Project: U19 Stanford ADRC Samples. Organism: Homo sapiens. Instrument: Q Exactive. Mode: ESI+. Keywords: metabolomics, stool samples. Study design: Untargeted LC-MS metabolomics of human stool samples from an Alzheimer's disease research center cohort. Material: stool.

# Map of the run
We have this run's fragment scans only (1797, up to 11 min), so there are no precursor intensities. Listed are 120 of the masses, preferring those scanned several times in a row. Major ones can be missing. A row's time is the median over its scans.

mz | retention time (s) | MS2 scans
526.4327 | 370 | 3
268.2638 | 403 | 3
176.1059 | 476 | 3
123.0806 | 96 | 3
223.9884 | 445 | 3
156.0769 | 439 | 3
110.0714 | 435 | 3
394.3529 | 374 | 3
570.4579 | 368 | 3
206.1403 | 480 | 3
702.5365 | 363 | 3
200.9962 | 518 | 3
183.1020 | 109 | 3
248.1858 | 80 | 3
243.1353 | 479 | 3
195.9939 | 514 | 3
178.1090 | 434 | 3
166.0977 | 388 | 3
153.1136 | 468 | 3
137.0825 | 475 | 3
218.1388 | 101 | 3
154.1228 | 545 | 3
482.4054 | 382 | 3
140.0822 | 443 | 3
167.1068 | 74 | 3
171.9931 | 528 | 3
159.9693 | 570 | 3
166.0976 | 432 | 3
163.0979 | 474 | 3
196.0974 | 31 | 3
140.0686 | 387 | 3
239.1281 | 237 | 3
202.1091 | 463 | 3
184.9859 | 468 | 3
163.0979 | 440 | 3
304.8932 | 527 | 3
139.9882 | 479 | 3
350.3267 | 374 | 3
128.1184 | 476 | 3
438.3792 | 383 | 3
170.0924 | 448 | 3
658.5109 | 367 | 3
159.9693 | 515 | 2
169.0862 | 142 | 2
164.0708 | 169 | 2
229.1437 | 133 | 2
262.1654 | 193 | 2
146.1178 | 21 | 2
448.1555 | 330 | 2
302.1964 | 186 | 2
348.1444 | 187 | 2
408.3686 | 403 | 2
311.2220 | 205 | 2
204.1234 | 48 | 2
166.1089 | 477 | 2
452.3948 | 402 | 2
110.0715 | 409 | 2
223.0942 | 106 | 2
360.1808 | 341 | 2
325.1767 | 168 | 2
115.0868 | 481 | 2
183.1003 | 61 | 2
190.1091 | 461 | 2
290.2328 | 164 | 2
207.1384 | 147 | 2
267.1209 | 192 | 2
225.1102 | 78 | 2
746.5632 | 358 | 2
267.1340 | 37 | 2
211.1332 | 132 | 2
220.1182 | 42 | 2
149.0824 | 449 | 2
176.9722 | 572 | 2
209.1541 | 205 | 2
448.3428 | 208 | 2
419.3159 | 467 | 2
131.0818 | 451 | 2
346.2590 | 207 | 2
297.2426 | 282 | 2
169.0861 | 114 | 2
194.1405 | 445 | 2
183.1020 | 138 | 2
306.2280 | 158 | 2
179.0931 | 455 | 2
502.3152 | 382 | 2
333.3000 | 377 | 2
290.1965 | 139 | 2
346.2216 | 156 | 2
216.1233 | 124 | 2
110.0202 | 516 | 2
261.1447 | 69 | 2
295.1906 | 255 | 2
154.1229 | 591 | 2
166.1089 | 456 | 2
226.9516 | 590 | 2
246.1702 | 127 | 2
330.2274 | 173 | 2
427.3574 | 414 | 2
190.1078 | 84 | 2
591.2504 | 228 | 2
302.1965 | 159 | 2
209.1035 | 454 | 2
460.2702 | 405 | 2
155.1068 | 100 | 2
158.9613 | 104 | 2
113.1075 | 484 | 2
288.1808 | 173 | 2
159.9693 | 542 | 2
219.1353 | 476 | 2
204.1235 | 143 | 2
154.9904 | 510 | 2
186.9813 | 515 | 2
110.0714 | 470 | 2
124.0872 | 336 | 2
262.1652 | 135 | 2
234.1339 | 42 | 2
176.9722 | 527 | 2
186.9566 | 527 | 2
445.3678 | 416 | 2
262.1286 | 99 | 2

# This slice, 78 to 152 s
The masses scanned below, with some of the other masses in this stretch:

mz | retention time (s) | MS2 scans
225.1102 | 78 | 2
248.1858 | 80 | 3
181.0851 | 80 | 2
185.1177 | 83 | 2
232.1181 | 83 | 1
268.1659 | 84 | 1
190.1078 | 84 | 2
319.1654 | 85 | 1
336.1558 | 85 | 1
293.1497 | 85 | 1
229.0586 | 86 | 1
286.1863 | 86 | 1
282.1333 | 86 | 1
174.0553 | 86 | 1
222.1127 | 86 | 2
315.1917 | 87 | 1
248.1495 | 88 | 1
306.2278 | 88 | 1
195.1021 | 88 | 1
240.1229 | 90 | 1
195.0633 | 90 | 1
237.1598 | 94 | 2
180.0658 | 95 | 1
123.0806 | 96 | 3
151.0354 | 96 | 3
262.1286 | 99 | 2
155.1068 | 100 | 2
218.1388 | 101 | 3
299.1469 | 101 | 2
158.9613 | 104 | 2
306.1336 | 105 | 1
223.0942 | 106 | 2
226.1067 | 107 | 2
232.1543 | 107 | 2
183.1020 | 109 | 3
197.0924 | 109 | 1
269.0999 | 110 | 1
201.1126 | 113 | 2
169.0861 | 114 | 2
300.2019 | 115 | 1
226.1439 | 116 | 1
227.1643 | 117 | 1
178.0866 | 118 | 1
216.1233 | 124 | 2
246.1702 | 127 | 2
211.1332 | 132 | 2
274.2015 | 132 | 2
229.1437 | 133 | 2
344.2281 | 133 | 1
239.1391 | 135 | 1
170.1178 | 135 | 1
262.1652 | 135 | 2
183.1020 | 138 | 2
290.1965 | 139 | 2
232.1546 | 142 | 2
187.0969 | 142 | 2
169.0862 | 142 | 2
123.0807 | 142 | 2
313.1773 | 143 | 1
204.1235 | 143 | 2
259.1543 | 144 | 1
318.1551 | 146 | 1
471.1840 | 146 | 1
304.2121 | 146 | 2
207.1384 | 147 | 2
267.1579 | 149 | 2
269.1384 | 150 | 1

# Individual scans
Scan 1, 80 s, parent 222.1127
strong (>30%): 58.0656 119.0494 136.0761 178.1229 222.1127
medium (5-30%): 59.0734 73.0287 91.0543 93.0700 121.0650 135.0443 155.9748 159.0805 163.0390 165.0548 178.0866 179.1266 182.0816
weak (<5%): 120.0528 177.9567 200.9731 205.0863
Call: The ion is C12H16NO3+. Confidence 1.00.
Annotated peaks: m/z 58.0656 C3H8N+; m/z 73.0287 C3H5O2+; m/z 91.0543 C7H7+; m/z 93.0700 C7H9+; m/z 119.0494 C8H7O+; m/z 121.0650 C8H9O+; m/z 135.0443 C8H7O2+ loss of C4H9NO; m/z 136.0761 C8H10NO+ loss of C4H6O2; m/z 159.0805 C11H11O+ loss of CH5NO2; m/z 163.0390 C9H7O3+ loss of C3H9N; m/z 165.0548 C9H9O3+ loss of C3H7N; m/z 178.0866 C10H12NO2+ loss of C2H4O; m/z 178.1229 C11H16NO+ loss of CO2; m/z 182.0816 C9H12NO3+ loss of C3H4; m/z 205.0863 C12H13O3+ loss of NH3; m/z 222.1127 C12H16NO3+ precursor

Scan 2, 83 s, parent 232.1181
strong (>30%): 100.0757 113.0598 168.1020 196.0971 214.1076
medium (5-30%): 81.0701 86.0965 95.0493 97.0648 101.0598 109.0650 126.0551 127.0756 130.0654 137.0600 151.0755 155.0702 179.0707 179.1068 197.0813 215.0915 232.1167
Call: The ion is C10H18NO5+. Confidence 0.99.
Annotated peaks: m/z 81.0701 C6H9+; m/z 86.0965 C5H12N+; m/z 95.0493 C6H7O+; m/z 97.0648 C6H9O+; m/z 100.0757 C5H10NO+; m/z 101.0598 C5H9O2+; m/z 109.0650 C7H9O+; m/z 113.0598 C6H9O2+; m/z 126.0551 C6H8NO2+; m/z 127.0756 C7H11O2+; m/z 130.0654 C9H8N+; m/z 137.0600 C8H9O2+; m/z 151.0755 C9H11O2+; m/z 155.0702 C8H11O3+ loss of C2H7NO2; m/z 168.1020 C9H14NO2+ loss of CH2O2 + H2O; m/z 179.0707 C10H11O3+ loss of 2 H2O + NH3; m/z 196.0971 C10H14NO3+ loss of 2 H2O; m/z 197.0813 C10H13O4+ loss of H2O + NH3; m/z 214.1076 C10H16NO4+ loss of H2O; m/z 215.0915 C10H15O5+ loss of NH3; m/z 232.1167 C10H18NO5+ precursor

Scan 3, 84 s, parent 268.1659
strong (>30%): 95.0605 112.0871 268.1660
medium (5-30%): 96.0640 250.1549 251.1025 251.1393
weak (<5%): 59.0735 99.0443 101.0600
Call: Likely formula C13H21N3O3 ([M+H]+, ion C13H22N3O3+). Confidence 0.95. Likely class: Fatty Acyls.
Chance of each structure for C13H21N3O3 [M+H]+: 0.18 O=C(O)CCCCCCC(=O)NCCc1cnc[nH]1 (in silico); 0.82 not listed
Annotated peaks: m/z 95.0605 C5H7N2+; m/z 112.0871 C5H10N3+; m/z 250.1549 C13H20N3O2+ loss of H2O; m/z 251.1393 C13H19N2O3+ loss of NH3; m/z 268.1660 C13H22N3O3+ precursor

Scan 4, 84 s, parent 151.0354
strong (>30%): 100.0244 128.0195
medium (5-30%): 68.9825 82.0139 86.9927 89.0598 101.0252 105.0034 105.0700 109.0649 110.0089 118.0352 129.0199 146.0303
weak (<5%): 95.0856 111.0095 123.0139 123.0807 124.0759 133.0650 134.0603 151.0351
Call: Reads as magnesium adduct ion (MgC5H7N2O2+). Confidence 0.79.

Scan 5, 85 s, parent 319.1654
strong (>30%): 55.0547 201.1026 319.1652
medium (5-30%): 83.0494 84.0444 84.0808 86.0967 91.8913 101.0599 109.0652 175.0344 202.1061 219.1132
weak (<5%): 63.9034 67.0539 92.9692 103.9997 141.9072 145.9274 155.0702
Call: Ion formula probably C17H23N2O4+. This ion alone may not settle the call. Confidence 0.70.
Annotated peaks: m/z 55.0547 C4H7+; m/z 67.0539 C5H7+; m/z 83.0494 C5H7O+; m/z 84.0444 C4H6NO+; m/z 84.0808 C5H10N+; m/z 86.0967 C5H12N+; m/z 101.0599 C5H9O2+; m/z 109.0652 C7H9O+; m/z 155.0702 C8H11O3+; m/z 201.1026 C12H13N2O+; m/z 219.1132 C12H15N2O2+; m/z 319.1652 C17H23N2O4+ precursor

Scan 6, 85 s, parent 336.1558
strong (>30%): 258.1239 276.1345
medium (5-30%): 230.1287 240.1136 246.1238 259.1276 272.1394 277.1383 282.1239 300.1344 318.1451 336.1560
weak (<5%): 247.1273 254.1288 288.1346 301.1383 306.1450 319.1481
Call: Likely formula C16H21N3O5 ([M+H]+, ion C16H22N3O5+). Confidence 0.95.
Annotated peaks: m/z 230.1287 C13H16N3O+; m/z 240.1136 C14H14N3O+; m/z 246.1238 C13H16N3O2+ loss of C3H6O3; m/z 258.1239 C14H16N3O2+ loss of C2H6O3; m/z 272.1394 C15H18N3O2+ loss of CH2O2 + H2O; m/z 276.1345 C14H18N3O3+ loss of C2H4O2; m/z 282.1239 C16H16N3O2+ loss of 3 H2O; m/z 300.1344 C16H18N3O3+ loss of 2 H2O; m/z 306.1450 C15H20N3O4+ loss of CH2O; m/z 318.1451 C16H20N3O4+ loss of H2O; m/z 336.1560 C16H22N3O5+ precursor

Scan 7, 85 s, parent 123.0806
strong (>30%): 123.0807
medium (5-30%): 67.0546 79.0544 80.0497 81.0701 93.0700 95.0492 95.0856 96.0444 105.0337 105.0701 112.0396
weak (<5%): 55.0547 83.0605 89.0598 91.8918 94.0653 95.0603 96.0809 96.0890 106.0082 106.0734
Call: Likely formula C8H10O ([M+H]+, ion C8H11O+). Confidence 0.75.
Chance of each structure for C8H10O [M+H]+: 0.07 2-Phenylethanol, OCCc1ccccc1; 0.05 1-Phenylethanol, CC(O)c1ccccc1; 0.05 2-Ethylphenol, CCc1ccccc1O; 0.83 not listed
Annotated peaks: m/z 55.0547 C4H7+ loss of C4H4O; m/z 67.0546 C5H7+ loss of C3H4O; m/z 79.0544 C6H7+ loss of C2H4O; m/z 81.0701 C6H9+ loss of C2H2O; m/z 93.0700 C7H9+ loss of CH2O; m/z 95.0492 C6H7O+ loss of C2H4; m/z 95.0856 C7H11+ loss of CO; m/z 105.0701 C8H9+ loss of H2O; m/z 123.0807 C8H11O+ precursor

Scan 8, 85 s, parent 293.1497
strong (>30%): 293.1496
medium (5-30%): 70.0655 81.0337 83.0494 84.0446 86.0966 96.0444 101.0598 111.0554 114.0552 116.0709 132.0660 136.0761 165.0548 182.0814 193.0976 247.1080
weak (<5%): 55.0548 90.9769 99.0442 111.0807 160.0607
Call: Ion formula probably C15H21N2O4+. Confidence 0.81. Likely class: Carboxylic acids and derivatives.
Annotated peaks: m/z 55.0548 C4H7+; m/z 70.0655 C4H8N+; m/z 81.0337 C5H5O+; m/z 83.0494 C5H7O+; m/z 84.0446 C4H6NO+; m/z 86.0966 C5H12N+; m/z 96.0444 C5H6NO+; m/z 99.0442 C5H7O2+; m/z 101.0598 C5H9O2+; m/z 111.0554 C5H7N2O+; m/z 111.0807 C7H11O+; m/z 114.0552 C5H8NO2+; m/z 116.0709 C5H10NO2+; m/z 132.0660 C5H10NO3+; m/z 136.0761 C8H10NO+; m/z 160.0607 C6H10NO4+; m/z 165.0548 C9H9O3+; m/z 182.0814 C9H12NO3+; m/z 193.0976 C10H13N2O2+; m/z 247.1080 C13H15N2O3+ loss of C2H6O; m/z 293.1496 C15H21N2O4+ precursor

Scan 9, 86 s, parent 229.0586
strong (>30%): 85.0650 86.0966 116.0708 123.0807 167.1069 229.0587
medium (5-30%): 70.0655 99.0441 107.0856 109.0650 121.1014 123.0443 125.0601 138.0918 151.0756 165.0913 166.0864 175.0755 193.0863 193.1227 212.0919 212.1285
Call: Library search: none. Tentative formulas, best first: C5H14N2O6P+, score 0.23. Fragments with one fitting formula: 125.0601 C7H9O2+, 123.0443 C7H7O2+, 116.0708 C5H10NO2+, 109.0650 C7H9O+, 99.0441 C5H7O2+, 70.0655 C4H8N+. Commonly read as 70.0655 (proline immonium), though other structures fit.

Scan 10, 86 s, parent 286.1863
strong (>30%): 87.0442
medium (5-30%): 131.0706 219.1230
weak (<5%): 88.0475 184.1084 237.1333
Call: Likely formula C11H24O7 ([M+NH4]+, ion C11H28NO7+). Confidence 0.71.
Chance of each structure for C11H24O7 [M+NH4]+: 0.15 COC(O)COCCOCCOCCOCCO; 0.85 not listed
Annotated peaks: m/z 87.0442 C4H7O2+; m/z 131.0706 C6H11O3+; m/z 219.1230 C10H19O5+; m/z 237.1333 C10H21O6+

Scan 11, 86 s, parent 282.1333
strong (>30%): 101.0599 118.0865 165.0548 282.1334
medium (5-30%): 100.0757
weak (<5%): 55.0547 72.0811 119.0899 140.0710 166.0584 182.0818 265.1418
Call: Ion formula probably C14H20NO5+. Confidence 0.64.
Annotated peaks: m/z 100.0757 C5H10NO+; m/z 101.0599 C5H9O2+; m/z 118.0865 C5H12NO2+; m/z 140.0710 C7H10NO2+; m/z 165.0548 C9H9O3+; m/z 182.0818 C9H12NO3+; m/z 282.1334 C14H20NO5+ precursor

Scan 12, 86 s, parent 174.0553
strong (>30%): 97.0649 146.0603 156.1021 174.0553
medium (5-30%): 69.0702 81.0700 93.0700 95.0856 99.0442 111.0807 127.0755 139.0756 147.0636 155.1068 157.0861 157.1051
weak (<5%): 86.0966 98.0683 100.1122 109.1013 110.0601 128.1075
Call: Likely formula C10H7NO2 ([M+H]+, ion C10H8NO2+). Some main peaks are unassigned, so the spectrum may be mixed.

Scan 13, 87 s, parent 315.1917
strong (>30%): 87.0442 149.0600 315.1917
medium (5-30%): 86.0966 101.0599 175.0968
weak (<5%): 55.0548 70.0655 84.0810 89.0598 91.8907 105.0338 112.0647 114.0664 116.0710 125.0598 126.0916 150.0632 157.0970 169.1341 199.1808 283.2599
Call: Ion formula probably C15H27N2O5+. Confidence 0.53.
Annotated peaks: m/z 55.0548 C4H7+; m/z 70.0655 C4H8N+; m/z 84.0810 C5H10N+; m/z 86.0966 C5H12N+; m/z 87.0442 C4H7O2+; m/z 89.0598 C4H9O2+; m/z 101.0599 C5H9O2+; m/z 105.0338 C7H5O+; m/z 116.0710 C5H10NO2+; m/z 125.0598 C7H9O2+; m/z 126.0916 C7H12NO+; m/z 149.0600 C9H9O2+; m/z 157.0970 C7H13N2O2+; m/z 169.1341 C9H17N2O+; m/z 175.0968 C8H15O4+; m/z 199.1808 C11H23N2O+; m/z 315.1917 C15H27N2O5+ precursor

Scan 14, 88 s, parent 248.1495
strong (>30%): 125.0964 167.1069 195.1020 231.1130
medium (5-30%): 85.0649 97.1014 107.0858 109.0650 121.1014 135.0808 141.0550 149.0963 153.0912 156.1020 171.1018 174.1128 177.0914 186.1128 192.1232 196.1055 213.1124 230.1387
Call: Likely formula C11H18O5 ([M+NH4]+, ion C11H22NO5+). Confidence 0.99.
Annotated peaks: m/z 85.0649 C5H9O+; m/z 97.1014 C7H13+; m/z 107.0858 C8H11+; m/z 109.0650 C7H9O+; m/z 121.1014 C9H13+; m/z 125.0964 C8H13O+; m/z 135.0808 C9H11O+; m/z 149.0963 C10H13O+; m/z 153.0912 C9H13O2+; m/z 156.1020 C8H14NO2+ loss of C3H8O3; m/z 167.1069 C10H15O2+; m/z 171.1018 C9H15O3+ loss of C2H7NO2; m/z 174.1128 C8H16NO3+ loss of C3H6O2; m/z 177.0914 C11H13O2+; m/z 186.1128 C9H16NO3+ loss of C2H6O2; m/z 192.1232 C8H18NO4+ loss of C3H4O; m/z 195.1020 C11H15O3+ loss of 2 H2O + NH3; m/z 213.1124 C11H17O4+ loss of H2O + NH3; m/z 230.1387 C11H20NO4+ loss of H2O

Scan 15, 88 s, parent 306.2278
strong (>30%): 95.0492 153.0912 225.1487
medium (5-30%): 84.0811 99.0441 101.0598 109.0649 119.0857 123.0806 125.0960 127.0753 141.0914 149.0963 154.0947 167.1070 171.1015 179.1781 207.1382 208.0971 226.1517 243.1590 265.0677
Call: Ion formula probably C15H32NO5+. Confidence 0.69.
Annotated peaks: m/z 95.0492 C6H7O+; m/z 99.0441 C5H7O2+; m/z 101.0598 C5H9O2+; m/z 109.0649 C7H9O+; m/z 119.0857 C9H11+; m/z 123.0806 C8H11O+; m/z 125.0960 C8H13O+; m/z 127.0753 C7H11O2+; m/z 141.0914 C8H13O2+; m/z 149.0963 C10H13O+; m/z 153.0912 C9H13O2+; m/z 167.1070 C10H15O2+; m/z 207.1382 C13H19O2+; m/z 225.1487 C13H21O3+; m/z 243.1590 C13H23O4+

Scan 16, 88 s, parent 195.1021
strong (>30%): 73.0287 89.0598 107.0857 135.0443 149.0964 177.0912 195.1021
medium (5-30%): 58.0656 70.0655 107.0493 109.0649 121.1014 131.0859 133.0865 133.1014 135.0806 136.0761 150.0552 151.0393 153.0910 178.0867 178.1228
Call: Level 4: C11H15O3+.
Annotated peaks: m/z 73.0287 C3H5O2+; m/z 107.0493 C7H7O+ loss of C4H8O2; m/z 107.0857 C8H11+ loss of C3H4O3; m/z 109.0649 C7H9O+ loss of C4H6O2; m/z 121.1014 C9H13+ loss of C2H2O3; m/z 131.0859 C10H11+ loss of CH2O2 + H2O; m/z 133.1014 C10H13+ loss of CH2O3; m/z 135.0443 C8H7O2+ loss of C3H8O; m/z 135.0806 C9H11O+ loss of C2H4O2; m/z 149.0964 C10H13O+ loss of CH2O2; m/z 151.0393 C8H7O3+ loss of C3H8; m/z 153.0910 C9H13O2+ loss of C2H2O; m/z 177.0912 C11H13O2+ loss of H2O; m/z 195.1021 C11H15O3+ precursor

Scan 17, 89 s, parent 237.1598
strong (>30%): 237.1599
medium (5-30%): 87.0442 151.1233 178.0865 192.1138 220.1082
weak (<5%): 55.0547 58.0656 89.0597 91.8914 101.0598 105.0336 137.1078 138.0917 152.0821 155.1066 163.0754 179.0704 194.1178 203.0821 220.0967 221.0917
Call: Ion formula probably C13H21N2O2+. This scan alone may not settle the call. Confidence 0.75.
Annotated peaks: m/z 55.0547 C4H7+; m/z 58.0656 C3H8N+; m/z 87.0442 C4H7O2+; m/z 101.0598 C5H9O2+; m/z 105.0336 C7H5O+; m/z 137.1078 C8H13N2+; m/z 138.0917 C8H12NO+ loss of C5H9NO; m/z 151.1233 C9H15N2+ loss of C4H6O2; m/z 155.1066 C9H15O2+ loss of C4H6N2; m/z 163.0754 C10H11O2+ loss of C3H10N2; m/z 178.0865 C10H12NO2+ loss of C3H9N; m/z 192.1138 C12H16O2+•; m/z 237.1599 C13H21N2O2+ precursor

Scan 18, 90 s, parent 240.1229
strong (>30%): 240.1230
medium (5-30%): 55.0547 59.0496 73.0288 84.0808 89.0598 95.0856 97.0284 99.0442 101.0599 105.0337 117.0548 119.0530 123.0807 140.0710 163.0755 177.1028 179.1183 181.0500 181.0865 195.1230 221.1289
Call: Ion formula probably C12H18NO4+. Confidence 0.60.
Annotated peaks: m/z 55.0547 C4H7+; m/z 59.0496 C3H7O+; m/z 73.0288 C3H5O2+; m/z 84.0808 C5H10N+; m/z 89.0598 C4H9O2+; m/z 95.0856 C7H11+; m/z 97.0284 C5H5O2+; m/z 99.0442 C5H7O2+; m/z 101.0599 C5H9O2+; m/z 105.0337 C7H5O+; m/z 117.0548 C5H9O3+; m/z 123.0807 C8H11O+; m/z 140.0710 C7H10NO2+; m/z 163.0755 C10H11O2+ loss of C2H7NO2; m/z 181.0500 C9H9O4+ loss of C3H9N; m/z 181.0865 C10H13O3+ loss of C2H5NO; m/z 240.1230 C12H18NO4+ precursor

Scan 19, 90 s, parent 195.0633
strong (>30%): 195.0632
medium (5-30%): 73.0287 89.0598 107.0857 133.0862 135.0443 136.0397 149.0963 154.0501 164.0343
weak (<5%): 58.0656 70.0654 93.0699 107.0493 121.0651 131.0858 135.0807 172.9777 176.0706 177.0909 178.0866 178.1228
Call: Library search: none. Formula: undetermined. Fragments with one fitting formula: 154.0501 C7H8NO3+, 93.0699 C7H9+, 89.0598 C4H9O2+, 73.0287 C3H5O2+, 58.0656 C3H8N+. Commonly read as 89.0598 (polyethylene glycol unit), though other structures fit.

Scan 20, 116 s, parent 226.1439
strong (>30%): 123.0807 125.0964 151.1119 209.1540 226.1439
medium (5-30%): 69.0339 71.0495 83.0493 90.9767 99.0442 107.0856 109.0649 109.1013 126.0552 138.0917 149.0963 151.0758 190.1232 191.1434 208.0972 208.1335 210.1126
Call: Likely formula C12H19NO3 ([M+H]+, ion C12H20NO3+). Confidence 0.71.
Annotated peaks: m/z 69.0339 C4H5O+; m/z 71.0495 C4H7O+; m/z 83.0493 C5H7O+; m/z 99.0442 C5H7O2+; m/z 107.0856 C8H11+; m/z 109.0649 C7H9O+; m/z 109.1013 C8H13+; m/z 123.0807 C8H11O+; m/z 125.0964 C8H13O+; m/z 126.0552 C6H8NO2+; m/z 138.0917 C8H12NO+ loss of C4H8O2; m/z 149.0963 C10H13O+ loss of C2H7NO2; m/z 151.0758 C9H11O2+ loss of C3H9NO; m/z 151.1119 C10H15O+ loss of C2H5NO2; m/z 190.1232 C12H16NO+ loss of 2 H2O; m/z 208.1335 C12H18NO2+ loss of H2O; m/z 210.1126 C11H16NO3+ loss of CH4; m/z 226.1439 C12H20NO3+ precursor

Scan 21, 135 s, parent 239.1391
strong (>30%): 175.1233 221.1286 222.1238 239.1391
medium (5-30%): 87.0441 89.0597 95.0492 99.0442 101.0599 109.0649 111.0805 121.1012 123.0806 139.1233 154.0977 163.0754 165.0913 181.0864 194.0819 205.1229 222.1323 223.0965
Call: Ion formula probably C12H19N2O3+. Confidence 0.65.
Annotated peaks: m/z 87.0441 C4H7O2+; m/z 95.0492 C6H7O+; m/z 99.0442 C5H7O2+; m/z 101.0599 C5H9O2+; m/z 109.0649 C7H9O+; m/z 111.0805 C7H11O+; m/z 121.1012 C9H13+; m/z 123.0806 C8H11O+; m/z 139.1233 C8H15N2+; m/z 163.0754 C10H11O2+ loss of C2H8N2O; m/z 165.0913 C10H13O2+ loss of C2H6N2O; m/z 175.1233 C11H15N2+ loss of CH2O2 + H2O; m/z 181.0864 C10H13O3+ loss of C2H6N2; m/z 194.0819 C10H12NO3+ loss of C2H7N; m/z 221.1286 C12H17N2O2+ loss of H2O; m/z 239.1391 C12H19N2O3+ precursor

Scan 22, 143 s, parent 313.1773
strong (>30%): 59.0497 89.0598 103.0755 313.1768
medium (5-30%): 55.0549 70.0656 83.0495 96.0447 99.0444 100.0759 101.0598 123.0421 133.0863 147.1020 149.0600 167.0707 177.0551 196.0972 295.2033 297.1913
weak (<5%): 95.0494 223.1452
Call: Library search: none. Formula: undetermined. Fragments with one fitting formula: 167.0707 C9H11O3+, 147.1020 C7H15O3+, 133.0863 C6H13O3+, 103.0755 C5H11O2+, 101.0598 C5H9O2+, 100.0759 C5H10NO+, 99.0444 C5H7O2+, 96.0447 C5H6NO+, 95.0494 C6H7O+, 89.0598 C4H9O2+, 83.0495 C5H7O+, 70.0656 C4H8N+, 59.0497 C3H7O+, 55.0549 C4H7+. Commonly read as 133.0863 (polyethylene glycol unit), 89.0598 (polyethylene glycol unit), though other structures fit.

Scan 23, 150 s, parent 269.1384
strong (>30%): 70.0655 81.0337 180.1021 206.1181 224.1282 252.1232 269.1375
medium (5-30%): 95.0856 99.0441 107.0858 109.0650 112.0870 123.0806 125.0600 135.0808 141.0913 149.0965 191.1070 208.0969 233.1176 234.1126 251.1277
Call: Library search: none. Formula: undetermined. Mass differences fit H2O to 251.1277, 2 H2O to 233.1176, C6H10O4 to 123.0806, C6H10O5 to 107.0858. Fragments with one fitting formula: 149.0965 C10H13O+, 141.0913 C8H13O2+, 135.0808 C9H11O+, 125.0600 C7H9O2+, 123.0806 C8H11O+, 112.0870 C5H10N3+, 109.0650 C7H9O+, 107.0858 C8H11+, 99.0441 C5H7O2+, 95.0856 C7H11+, 81.0337 C5H5O+, 70.0655 C4H8N+. Commonly read as 70.0655 (proline immonium), though other structures fit.

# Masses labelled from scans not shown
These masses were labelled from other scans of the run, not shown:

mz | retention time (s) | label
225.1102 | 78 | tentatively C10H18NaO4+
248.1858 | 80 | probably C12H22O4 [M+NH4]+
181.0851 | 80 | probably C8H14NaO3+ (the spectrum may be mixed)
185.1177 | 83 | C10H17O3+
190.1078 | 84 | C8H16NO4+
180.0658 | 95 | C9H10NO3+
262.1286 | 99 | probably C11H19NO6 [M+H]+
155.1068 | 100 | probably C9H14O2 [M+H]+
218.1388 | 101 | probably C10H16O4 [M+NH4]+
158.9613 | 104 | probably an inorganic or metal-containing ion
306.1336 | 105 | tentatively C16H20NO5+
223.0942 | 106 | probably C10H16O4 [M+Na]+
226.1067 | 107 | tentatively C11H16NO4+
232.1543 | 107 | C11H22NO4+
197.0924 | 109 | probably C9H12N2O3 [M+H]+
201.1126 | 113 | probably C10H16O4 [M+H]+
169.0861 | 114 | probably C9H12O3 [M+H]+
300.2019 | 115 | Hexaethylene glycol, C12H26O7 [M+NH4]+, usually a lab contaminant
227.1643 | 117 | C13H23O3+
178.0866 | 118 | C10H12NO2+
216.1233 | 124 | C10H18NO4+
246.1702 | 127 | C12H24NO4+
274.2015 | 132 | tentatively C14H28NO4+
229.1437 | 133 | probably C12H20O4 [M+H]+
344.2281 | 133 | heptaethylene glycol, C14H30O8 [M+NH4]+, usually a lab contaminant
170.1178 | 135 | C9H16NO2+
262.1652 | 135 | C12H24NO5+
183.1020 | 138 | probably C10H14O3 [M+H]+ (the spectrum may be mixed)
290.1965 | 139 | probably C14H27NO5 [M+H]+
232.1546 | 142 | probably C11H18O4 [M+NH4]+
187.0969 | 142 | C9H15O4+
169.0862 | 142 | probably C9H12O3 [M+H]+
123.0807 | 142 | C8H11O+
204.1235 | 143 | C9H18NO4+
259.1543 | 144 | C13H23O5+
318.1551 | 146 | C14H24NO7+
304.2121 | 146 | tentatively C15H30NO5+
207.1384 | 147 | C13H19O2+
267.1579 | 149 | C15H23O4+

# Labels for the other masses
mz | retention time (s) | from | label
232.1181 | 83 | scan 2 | C10H18NO5+
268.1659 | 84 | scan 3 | probably C13H21N3O3 [M+H]+
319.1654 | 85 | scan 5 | tentatively C17H23N2O4+
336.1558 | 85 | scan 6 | probably C16H21N3O5 [M+H]+
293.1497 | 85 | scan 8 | tentatively C15H21N2O4+
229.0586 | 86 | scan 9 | unlabelled
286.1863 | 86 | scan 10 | probably C11H24O7 [M+NH4]+
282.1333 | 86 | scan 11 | tentatively C14H20NO5+
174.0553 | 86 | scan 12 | probably C10H7NO2 [M+H]+ (the spectrum may be mixed)
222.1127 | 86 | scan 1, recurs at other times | C12H16NO3+ (perhaps background, or a peak's tail)
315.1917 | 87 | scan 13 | tentatively C15H27N2O5+
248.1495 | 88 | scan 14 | probably C11H18O5 [M+NH4]+
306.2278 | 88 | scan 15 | tentatively C15H32NO5+
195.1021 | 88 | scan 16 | C11H15O3+
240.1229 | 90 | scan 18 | tentatively C12H18NO4+
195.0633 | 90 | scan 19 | unlabelled
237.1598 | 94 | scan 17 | tentatively C13H21N2O2+
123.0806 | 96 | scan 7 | probably C8H10O [M+H]+
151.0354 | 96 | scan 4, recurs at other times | probably a magnesium adduct ion (perhaps background, or a peak's tail)
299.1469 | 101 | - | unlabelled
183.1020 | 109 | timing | probably [M+H-H2O]+ of the molecule that gives 201.1126 (C10H16O4)
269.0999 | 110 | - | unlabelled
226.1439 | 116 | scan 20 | probably C12H19NO3 [M+H]+
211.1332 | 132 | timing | probably [M+H-H2O]+ of the molecule that gives 229.1437 (C12H20O4)
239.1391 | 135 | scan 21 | tentatively C12H19N2O3+
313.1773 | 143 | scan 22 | unlabelled
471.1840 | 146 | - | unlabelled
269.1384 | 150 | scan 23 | unlabelled

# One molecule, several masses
- At 113 s, 2 masses probably come from one molecule, C10H16O4: 201.1126 [M+H]+ and 183.1020 [M+H-H2O]+.
- At 133 s, 2 masses probably come from one molecule, C12H20O4: 229.1437 [M+H]+ and 211.1332 [M+H-H2O]+.